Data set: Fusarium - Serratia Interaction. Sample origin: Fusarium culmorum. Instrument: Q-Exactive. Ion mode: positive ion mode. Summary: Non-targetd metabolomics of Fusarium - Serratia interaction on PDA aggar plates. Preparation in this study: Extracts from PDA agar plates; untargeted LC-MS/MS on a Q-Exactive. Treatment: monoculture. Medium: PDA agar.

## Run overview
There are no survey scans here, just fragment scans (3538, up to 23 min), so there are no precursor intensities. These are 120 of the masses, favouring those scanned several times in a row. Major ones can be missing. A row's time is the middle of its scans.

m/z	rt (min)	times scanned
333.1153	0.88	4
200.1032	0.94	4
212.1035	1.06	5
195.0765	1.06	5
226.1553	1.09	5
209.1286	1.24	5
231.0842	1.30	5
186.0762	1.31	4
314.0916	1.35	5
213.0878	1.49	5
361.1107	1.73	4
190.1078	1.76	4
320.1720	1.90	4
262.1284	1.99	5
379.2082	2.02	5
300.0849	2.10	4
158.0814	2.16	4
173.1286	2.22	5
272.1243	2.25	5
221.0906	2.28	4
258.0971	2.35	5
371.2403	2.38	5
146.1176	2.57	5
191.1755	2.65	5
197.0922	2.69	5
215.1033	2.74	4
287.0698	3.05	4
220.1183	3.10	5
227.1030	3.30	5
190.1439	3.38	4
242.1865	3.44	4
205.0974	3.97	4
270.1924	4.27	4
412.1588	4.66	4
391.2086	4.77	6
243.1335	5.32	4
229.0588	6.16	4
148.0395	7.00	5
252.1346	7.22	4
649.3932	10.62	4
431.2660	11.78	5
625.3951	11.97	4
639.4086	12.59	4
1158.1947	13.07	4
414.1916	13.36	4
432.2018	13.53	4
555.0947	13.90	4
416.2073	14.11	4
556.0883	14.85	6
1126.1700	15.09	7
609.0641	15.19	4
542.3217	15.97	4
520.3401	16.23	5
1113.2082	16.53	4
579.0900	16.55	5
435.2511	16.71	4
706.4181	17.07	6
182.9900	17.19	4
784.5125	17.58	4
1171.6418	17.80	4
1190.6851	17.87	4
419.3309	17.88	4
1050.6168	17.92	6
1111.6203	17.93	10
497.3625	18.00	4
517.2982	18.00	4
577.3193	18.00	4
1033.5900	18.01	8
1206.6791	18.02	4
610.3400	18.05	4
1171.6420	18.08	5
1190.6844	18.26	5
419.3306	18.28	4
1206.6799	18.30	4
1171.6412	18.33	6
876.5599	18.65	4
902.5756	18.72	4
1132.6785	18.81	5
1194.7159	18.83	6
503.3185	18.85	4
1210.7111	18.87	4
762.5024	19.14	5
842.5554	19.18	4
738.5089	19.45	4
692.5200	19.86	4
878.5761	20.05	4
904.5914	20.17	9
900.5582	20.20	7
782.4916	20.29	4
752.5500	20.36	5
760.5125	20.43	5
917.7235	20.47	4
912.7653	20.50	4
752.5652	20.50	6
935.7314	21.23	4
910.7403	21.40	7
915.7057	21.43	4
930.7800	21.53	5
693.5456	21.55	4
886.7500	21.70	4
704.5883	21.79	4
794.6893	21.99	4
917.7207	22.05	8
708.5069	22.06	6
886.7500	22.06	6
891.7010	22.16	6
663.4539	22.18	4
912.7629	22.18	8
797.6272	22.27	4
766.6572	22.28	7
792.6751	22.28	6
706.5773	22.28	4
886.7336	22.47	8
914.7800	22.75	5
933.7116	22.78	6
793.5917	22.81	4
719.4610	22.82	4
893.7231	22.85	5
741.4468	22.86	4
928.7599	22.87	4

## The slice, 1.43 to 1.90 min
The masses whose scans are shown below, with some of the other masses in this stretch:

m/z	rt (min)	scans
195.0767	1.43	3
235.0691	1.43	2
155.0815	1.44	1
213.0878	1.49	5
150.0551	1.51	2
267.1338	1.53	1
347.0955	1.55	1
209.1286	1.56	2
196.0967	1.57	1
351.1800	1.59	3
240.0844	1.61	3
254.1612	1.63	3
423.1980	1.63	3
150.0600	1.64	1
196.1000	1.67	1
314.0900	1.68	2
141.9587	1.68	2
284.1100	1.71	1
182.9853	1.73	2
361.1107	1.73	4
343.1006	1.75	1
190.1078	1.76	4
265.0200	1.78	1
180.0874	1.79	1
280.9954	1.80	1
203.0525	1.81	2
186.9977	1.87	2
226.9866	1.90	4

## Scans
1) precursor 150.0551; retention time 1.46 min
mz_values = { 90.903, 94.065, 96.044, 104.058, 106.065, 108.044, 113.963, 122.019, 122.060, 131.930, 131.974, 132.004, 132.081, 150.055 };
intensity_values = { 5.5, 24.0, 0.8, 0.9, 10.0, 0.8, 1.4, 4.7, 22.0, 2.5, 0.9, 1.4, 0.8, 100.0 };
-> The ion is C8H8NO2+. (p = 1.00). Likely class: Pyridines and derivatives.
Peaks: 150.055 C8H8NO2+ (precursor); 122.060 C7H8NO+ (CO lost); 106.065 C7H8N+ (CO2 lost); 94.065 C6H8N+ (C2O2 lost)

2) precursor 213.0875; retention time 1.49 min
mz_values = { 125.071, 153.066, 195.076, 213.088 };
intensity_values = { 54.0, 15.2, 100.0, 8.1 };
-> Tentatively O=C(O)CC1NC(=O)C2CCCN2C1=O or a related isomer (C9H12N2O4, [M+H]+). (p = 0.57). Likely class: Carboxylic acids and derivatives.
Peaks: 213.088 C9H13N2O4+ (precursor); 195.076 C9H11N2O3+ (H2O lost); 153.066 C7H9N2O2+ (C2H4O2 lost); 125.071 C6H9N2O+ (C3H4O3 lost)

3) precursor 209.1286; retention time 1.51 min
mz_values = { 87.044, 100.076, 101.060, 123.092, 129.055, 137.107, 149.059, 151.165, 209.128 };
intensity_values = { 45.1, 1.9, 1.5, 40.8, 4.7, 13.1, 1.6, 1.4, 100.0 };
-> The ion is C11H17N2O2+. (p = 0.99).
Peaks: 209.128 C11H17N2O2+ (precursor); 137.107 C8H13N2+ (C3H4O2 lost); 123.092 C7H11N2+ (C4H6O2 lost); 100.076 C5H10NO+; 87.044 C4H7O2+
Chance of each structure for C11H17N2O2 [M]+: CC(=O)OCC[n+]1ccc(N(C)C)cc1 (in silico), p=0.13; CN(C)c1cc[n+](CCCC(=O)O)cc1 (in silico), p=0.03; other, p=0.84

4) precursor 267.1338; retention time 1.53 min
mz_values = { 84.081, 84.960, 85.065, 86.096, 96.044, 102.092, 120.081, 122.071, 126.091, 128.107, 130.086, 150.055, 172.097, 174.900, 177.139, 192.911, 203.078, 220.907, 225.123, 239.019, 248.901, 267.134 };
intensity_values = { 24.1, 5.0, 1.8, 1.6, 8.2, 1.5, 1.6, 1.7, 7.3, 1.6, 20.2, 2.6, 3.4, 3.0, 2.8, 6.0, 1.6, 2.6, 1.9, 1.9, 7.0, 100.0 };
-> Tentative composition C13H19N2O4+. A better scan would help confirm this. (p = 0.77).
Peaks: 267.134 C13H19N2O4+ (precursor); 225.123 C11H17N2O3+ (C2H2O lost); 177.139 C11H17N2+ (C2H2O4 lost); 172.097 C8H14NO3+ (C5H5NO lost); 150.055 C8H8NO2+; 130.086 C6H12NO2+; 128.107 C7H14NO+; 126.091 C7H12NO+; 120.081 C8H10N+; 102.092 C5H12NO+; 96.044 C5H6NO+; 86.096 C5H12N+; 85.065 C5H9O+; 84.081 C5H10N+

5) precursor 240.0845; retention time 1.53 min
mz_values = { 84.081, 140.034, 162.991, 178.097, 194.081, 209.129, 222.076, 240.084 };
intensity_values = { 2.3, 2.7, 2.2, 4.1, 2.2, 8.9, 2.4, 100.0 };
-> Tentative composition C9H15NNaO5+. May be an in-source fragment.

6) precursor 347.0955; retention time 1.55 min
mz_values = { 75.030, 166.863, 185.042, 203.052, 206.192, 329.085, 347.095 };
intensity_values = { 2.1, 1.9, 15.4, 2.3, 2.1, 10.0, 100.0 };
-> The ion is C12H20NaO10+. (p = 0.93).
Peaks: 347.095 C12H20NaO10+ (precursor); 329.085 C12H18NaO9+ (H2O lost); 203.052 C6H12NaO6+; 185.042 C6H10NaO5+

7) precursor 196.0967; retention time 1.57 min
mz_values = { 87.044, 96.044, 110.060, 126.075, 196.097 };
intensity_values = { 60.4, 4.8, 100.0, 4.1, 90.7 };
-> The ion is C10H14NO3+. (p = 1.00).
Peaks: 196.097 C10H14NO3+ (precursor); 110.060 C6H8NO+ (C4H6O2 lost); 96.044 C5H6NO+; 87.044 C4H7O2+

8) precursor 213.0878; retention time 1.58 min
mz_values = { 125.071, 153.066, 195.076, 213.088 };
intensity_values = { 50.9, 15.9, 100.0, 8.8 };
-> Tentatively O=C(O)CC1NC(=O)C2CCCN2C1=O or a related isomer (C9H12N2O4, [M+H]+). (p = 0.57).
Peaks: 213.088 C9H13N2O4+ (precursor); 195.076 C9H11N2O3+ (H2O lost); 153.066 C7H9N2O2+ (C2H4O2 lost); 125.071 C6H9N2O+ (C3H4O3 lost)

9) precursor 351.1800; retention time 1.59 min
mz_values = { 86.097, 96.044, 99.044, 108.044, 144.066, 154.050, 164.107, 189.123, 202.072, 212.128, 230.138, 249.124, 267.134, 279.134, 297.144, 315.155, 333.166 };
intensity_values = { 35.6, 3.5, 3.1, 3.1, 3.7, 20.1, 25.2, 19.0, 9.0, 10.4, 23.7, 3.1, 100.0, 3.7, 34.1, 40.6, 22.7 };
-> By mass alone: 164.107 C10H14NO+, 86.097 C5H12N+.

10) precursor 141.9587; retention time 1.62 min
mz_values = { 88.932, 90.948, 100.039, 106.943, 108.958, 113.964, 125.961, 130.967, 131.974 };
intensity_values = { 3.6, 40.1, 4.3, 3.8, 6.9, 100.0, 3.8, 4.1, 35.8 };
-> Likely inorganic or metal-containing ion. (p = 0.80)

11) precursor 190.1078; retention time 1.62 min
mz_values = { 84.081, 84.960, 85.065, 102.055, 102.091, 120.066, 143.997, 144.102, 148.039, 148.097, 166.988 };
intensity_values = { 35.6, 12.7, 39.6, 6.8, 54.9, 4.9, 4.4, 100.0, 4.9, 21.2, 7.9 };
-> The ion is C8H16NO4+. (p = 1.00).
Peaks: 148.097 C6H14NO3+ (C2H2O lost); 144.102 C7H14NO2+ (CH2O2 lost); 120.066 C4H10NO3+ (C4H6O lost); 102.091 C5H12NO+ (C3H4O3 lost); 102.055 C4H8NO2+ (C4H8O2 lost); 85.065 C5H9O+; 84.081 C5H10N+

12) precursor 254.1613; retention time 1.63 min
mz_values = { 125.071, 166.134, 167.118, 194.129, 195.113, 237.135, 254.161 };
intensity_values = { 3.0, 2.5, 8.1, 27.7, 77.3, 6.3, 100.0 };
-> Tentatively Verpacamide A, NC(N)=NCCCC1NC(=O)C2CCCN2C1=O or a related isomer (C11H19N5O2, [M+H]+). (p = 0.60). Likely class: Carboxylic acids and derivatives.
Peaks: 254.161 C11H20N5O2+ (precursor); 237.135 C11H17N4O2+ (NH3 lost); 195.113 C10H15N2O2+ (CH5N3 lost); 194.129 C10H16N3O+ (CH4N2O lost); 167.118 C9H15N2O+ (C2H5N3O lost)

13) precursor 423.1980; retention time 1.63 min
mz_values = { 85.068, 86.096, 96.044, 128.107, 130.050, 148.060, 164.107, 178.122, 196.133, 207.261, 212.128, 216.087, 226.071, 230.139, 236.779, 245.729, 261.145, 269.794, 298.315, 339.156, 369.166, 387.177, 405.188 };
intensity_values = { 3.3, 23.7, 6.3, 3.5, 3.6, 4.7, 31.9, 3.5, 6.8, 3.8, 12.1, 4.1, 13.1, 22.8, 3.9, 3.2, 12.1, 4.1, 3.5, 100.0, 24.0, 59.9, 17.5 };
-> Ion C17H31N2O10+, likely [M+H]+ of C17H30N2O10; structure open. (p = 0.99).
Peaks: 405.188 C17H29N2O9+ (H2O lost); 387.177 C17H27N2O8+ (2 H2O lost); 369.166 C17H25N2O7+ (3 H2O lost); 339.156 C16H23N2O6+; 261.145 C11H21N2O5+; 230.139 C11H20NO4+; 226.071 C10H12NO5+; 216.087 C9H14NO5+; 212.128 C11H18NO3+; 196.133 C11H18NO2+; 164.107 C10H14NO+; 148.060 C5H10NO4+; 96.044 C5H6NO+; 86.096 C5H12N+
Chance of each structure for C17H30N2O10 [M+H]+: CC(C)CC(NCC(=O)C(O)C(O)C(O)CO)C(=O)NC(CCC(=O)O)C(=O)O (in silico), p=0.14; N-Fructosyl isoleucylglutamate, CCC(C)C(NCC1(O)OCC(O)C(O)C1O)C(=O)NC(CCC(=O)O)C(=O)O, p=0.05; CCC(C)C(NCC(=O)C(O)C(O)C(O)CO)C(=O)NC(CCC(=O)O)C(=O)O (in silico), p=0.03; other, p=0.78

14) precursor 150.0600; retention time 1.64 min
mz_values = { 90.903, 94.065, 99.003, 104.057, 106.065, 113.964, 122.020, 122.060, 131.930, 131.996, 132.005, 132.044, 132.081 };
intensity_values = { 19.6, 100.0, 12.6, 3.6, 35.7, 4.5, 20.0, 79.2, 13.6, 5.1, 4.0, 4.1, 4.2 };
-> Not annotated.

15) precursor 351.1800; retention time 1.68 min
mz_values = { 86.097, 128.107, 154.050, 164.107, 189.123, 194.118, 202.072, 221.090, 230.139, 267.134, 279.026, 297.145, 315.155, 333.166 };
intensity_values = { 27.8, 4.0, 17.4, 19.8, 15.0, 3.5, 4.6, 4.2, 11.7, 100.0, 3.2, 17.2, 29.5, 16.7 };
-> By mass alone: 164.107 C10H14NO+, 86.097 C5H12N+.

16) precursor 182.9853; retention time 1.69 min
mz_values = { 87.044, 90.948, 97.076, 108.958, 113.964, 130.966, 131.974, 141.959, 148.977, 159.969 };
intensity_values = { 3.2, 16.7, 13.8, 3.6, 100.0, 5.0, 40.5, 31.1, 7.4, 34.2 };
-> Likely inorganic or metal-containing ion. (p = 0.80)

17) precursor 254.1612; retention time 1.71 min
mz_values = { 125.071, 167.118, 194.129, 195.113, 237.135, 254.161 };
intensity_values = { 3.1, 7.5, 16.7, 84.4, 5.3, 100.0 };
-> Tentatively Verpacamide A, NC(N)=NCCCC1NC(=O)C2CCCN2C1=O or a related isomer (C11H19N5O2, [M+H]+). (p = 0.60). Likely class: Carboxylic acids and derivatives.
Peaks: 254.161 C11H20N5O2+ (precursor); 237.135 C11H17N4O2+ (NH3 lost); 195.113 C10H15N2O2+ (CH5N3 lost); 194.129 C10H16N3O+ (CH4N2O lost); 167.118 C9H15N2O+ (C2H5N3O lost)

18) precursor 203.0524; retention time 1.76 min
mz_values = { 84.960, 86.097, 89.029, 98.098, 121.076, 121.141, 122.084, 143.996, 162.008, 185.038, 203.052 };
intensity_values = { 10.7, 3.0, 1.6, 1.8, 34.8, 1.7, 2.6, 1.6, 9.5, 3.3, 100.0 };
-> No annotation.

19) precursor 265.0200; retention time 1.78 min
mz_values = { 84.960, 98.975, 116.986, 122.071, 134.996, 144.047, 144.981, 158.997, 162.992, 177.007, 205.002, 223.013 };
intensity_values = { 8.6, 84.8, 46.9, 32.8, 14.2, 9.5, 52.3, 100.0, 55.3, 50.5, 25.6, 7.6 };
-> Likely calcium adduct ion: CaC5H14O8Na+. (p = 0.74)

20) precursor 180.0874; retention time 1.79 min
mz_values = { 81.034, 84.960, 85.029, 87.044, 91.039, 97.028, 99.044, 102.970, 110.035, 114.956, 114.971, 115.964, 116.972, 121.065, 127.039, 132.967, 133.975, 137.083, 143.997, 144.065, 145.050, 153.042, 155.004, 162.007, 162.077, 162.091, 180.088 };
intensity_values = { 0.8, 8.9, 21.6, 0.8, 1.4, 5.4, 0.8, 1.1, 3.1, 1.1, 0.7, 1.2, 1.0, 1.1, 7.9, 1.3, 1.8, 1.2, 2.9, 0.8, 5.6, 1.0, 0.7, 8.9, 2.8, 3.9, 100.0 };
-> Ion C6H14NO5+, likely [M+H]+ of C6H13NO5; structure open. (p = 0.76).
Peaks: 180.088 C6H14NO5+ (precursor); 162.077 C6H12NO4+ (H2O lost); 145.050 C6H9O4+ (H2O + NH3 lost); 127.039 C6H7O3+ (2 H2O + NH3 lost); 97.028 C5H5O2+; 91.039 C3H7O3+ (C3H7NO2 lost); 85.029 C4H5O2+

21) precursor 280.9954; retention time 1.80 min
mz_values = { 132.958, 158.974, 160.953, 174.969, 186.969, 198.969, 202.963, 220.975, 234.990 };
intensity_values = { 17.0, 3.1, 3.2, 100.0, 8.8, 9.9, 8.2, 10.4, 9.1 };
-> Likely inorganic or metal-containing ion. (p = 0.80)

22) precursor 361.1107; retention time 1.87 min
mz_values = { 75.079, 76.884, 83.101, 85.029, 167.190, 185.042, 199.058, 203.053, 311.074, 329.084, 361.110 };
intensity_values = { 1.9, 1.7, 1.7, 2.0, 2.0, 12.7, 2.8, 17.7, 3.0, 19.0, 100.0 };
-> Ion C13H22NaO10+, likely [M+Na]+ of C13H22O10; structure open. (p = 0.93).
Peaks: 361.110 C13H22NaO10+ (precursor); 329.084 C12H18NaO9+ (CH4O lost); 203.053 C6H12NaO6+; 199.058 C7H12NaO5+; 185.042 C6H10NaO5+; 85.029 C4H5O2+

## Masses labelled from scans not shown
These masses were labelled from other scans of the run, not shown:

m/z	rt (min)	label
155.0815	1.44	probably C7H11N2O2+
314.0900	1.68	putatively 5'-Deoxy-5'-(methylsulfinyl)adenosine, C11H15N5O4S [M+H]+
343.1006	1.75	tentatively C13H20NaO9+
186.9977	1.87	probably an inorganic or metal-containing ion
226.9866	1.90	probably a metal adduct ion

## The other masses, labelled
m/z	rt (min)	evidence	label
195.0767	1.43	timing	probably [M+H-H2O]+ of the molecule that gives 213.0878 (tentatively O=C(O)CC1NC(=O)C2CCCN2C1=O or an isomer)
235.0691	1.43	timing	probably [M+Na]+ of the molecule that gives 213.0878 (tentatively O=C(O)CC1NC(=O)C2CCCN2C1=O or an isomer)
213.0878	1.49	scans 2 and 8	tentatively O=C(O)CC1NC(=O)C2CCCN2C1=O or an isomer, C9H12N2O4 [M+H]+
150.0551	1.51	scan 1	C8H8NO2+
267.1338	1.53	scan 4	tentatively C13H19N2O4+
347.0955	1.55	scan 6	C12H20NaO10+
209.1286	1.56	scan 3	C11H17N2O2+
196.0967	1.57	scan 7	C10H14NO3+
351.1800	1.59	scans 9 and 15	unassigned
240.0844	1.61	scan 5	tentatively C9H15NNaO5+
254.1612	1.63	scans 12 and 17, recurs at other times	tentatively Verpacamide A or an isomer, C11H19N5O2 [M+H]+ (perhaps background, or a peak's tail)
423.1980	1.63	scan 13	probably C17H30N2O10 [M+H]+
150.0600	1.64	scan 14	unassigned
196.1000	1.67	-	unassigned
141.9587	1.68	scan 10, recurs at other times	probably an inorganic or metal-containing ion (perhaps background, or a peak's tail)
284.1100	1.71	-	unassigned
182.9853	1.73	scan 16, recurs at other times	probably an inorganic or metal-containing ion (perhaps background, or a peak's tail)
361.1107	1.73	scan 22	probably C13H22O10 [M+Na]+
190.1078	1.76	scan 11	C8H16NO4+
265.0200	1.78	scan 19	probably a calcium adduct ion
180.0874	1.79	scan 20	probably C6H13NO5 [M+H]+
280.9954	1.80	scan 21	probably an inorganic or metal-containing ion
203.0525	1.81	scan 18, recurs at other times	unassigned (perhaps background, or a peak's tail)

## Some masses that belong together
- At 1.49 min, 3 masses probably come from one molecule, tentatively O=C(O)CC1NC(=O)C2CCCN2C1=O or an isomer (C9H12N2O4): 213.0878 [M+H]+, 235.0691 [M+Na]+ and 195.0767 [M+H-H2O]+.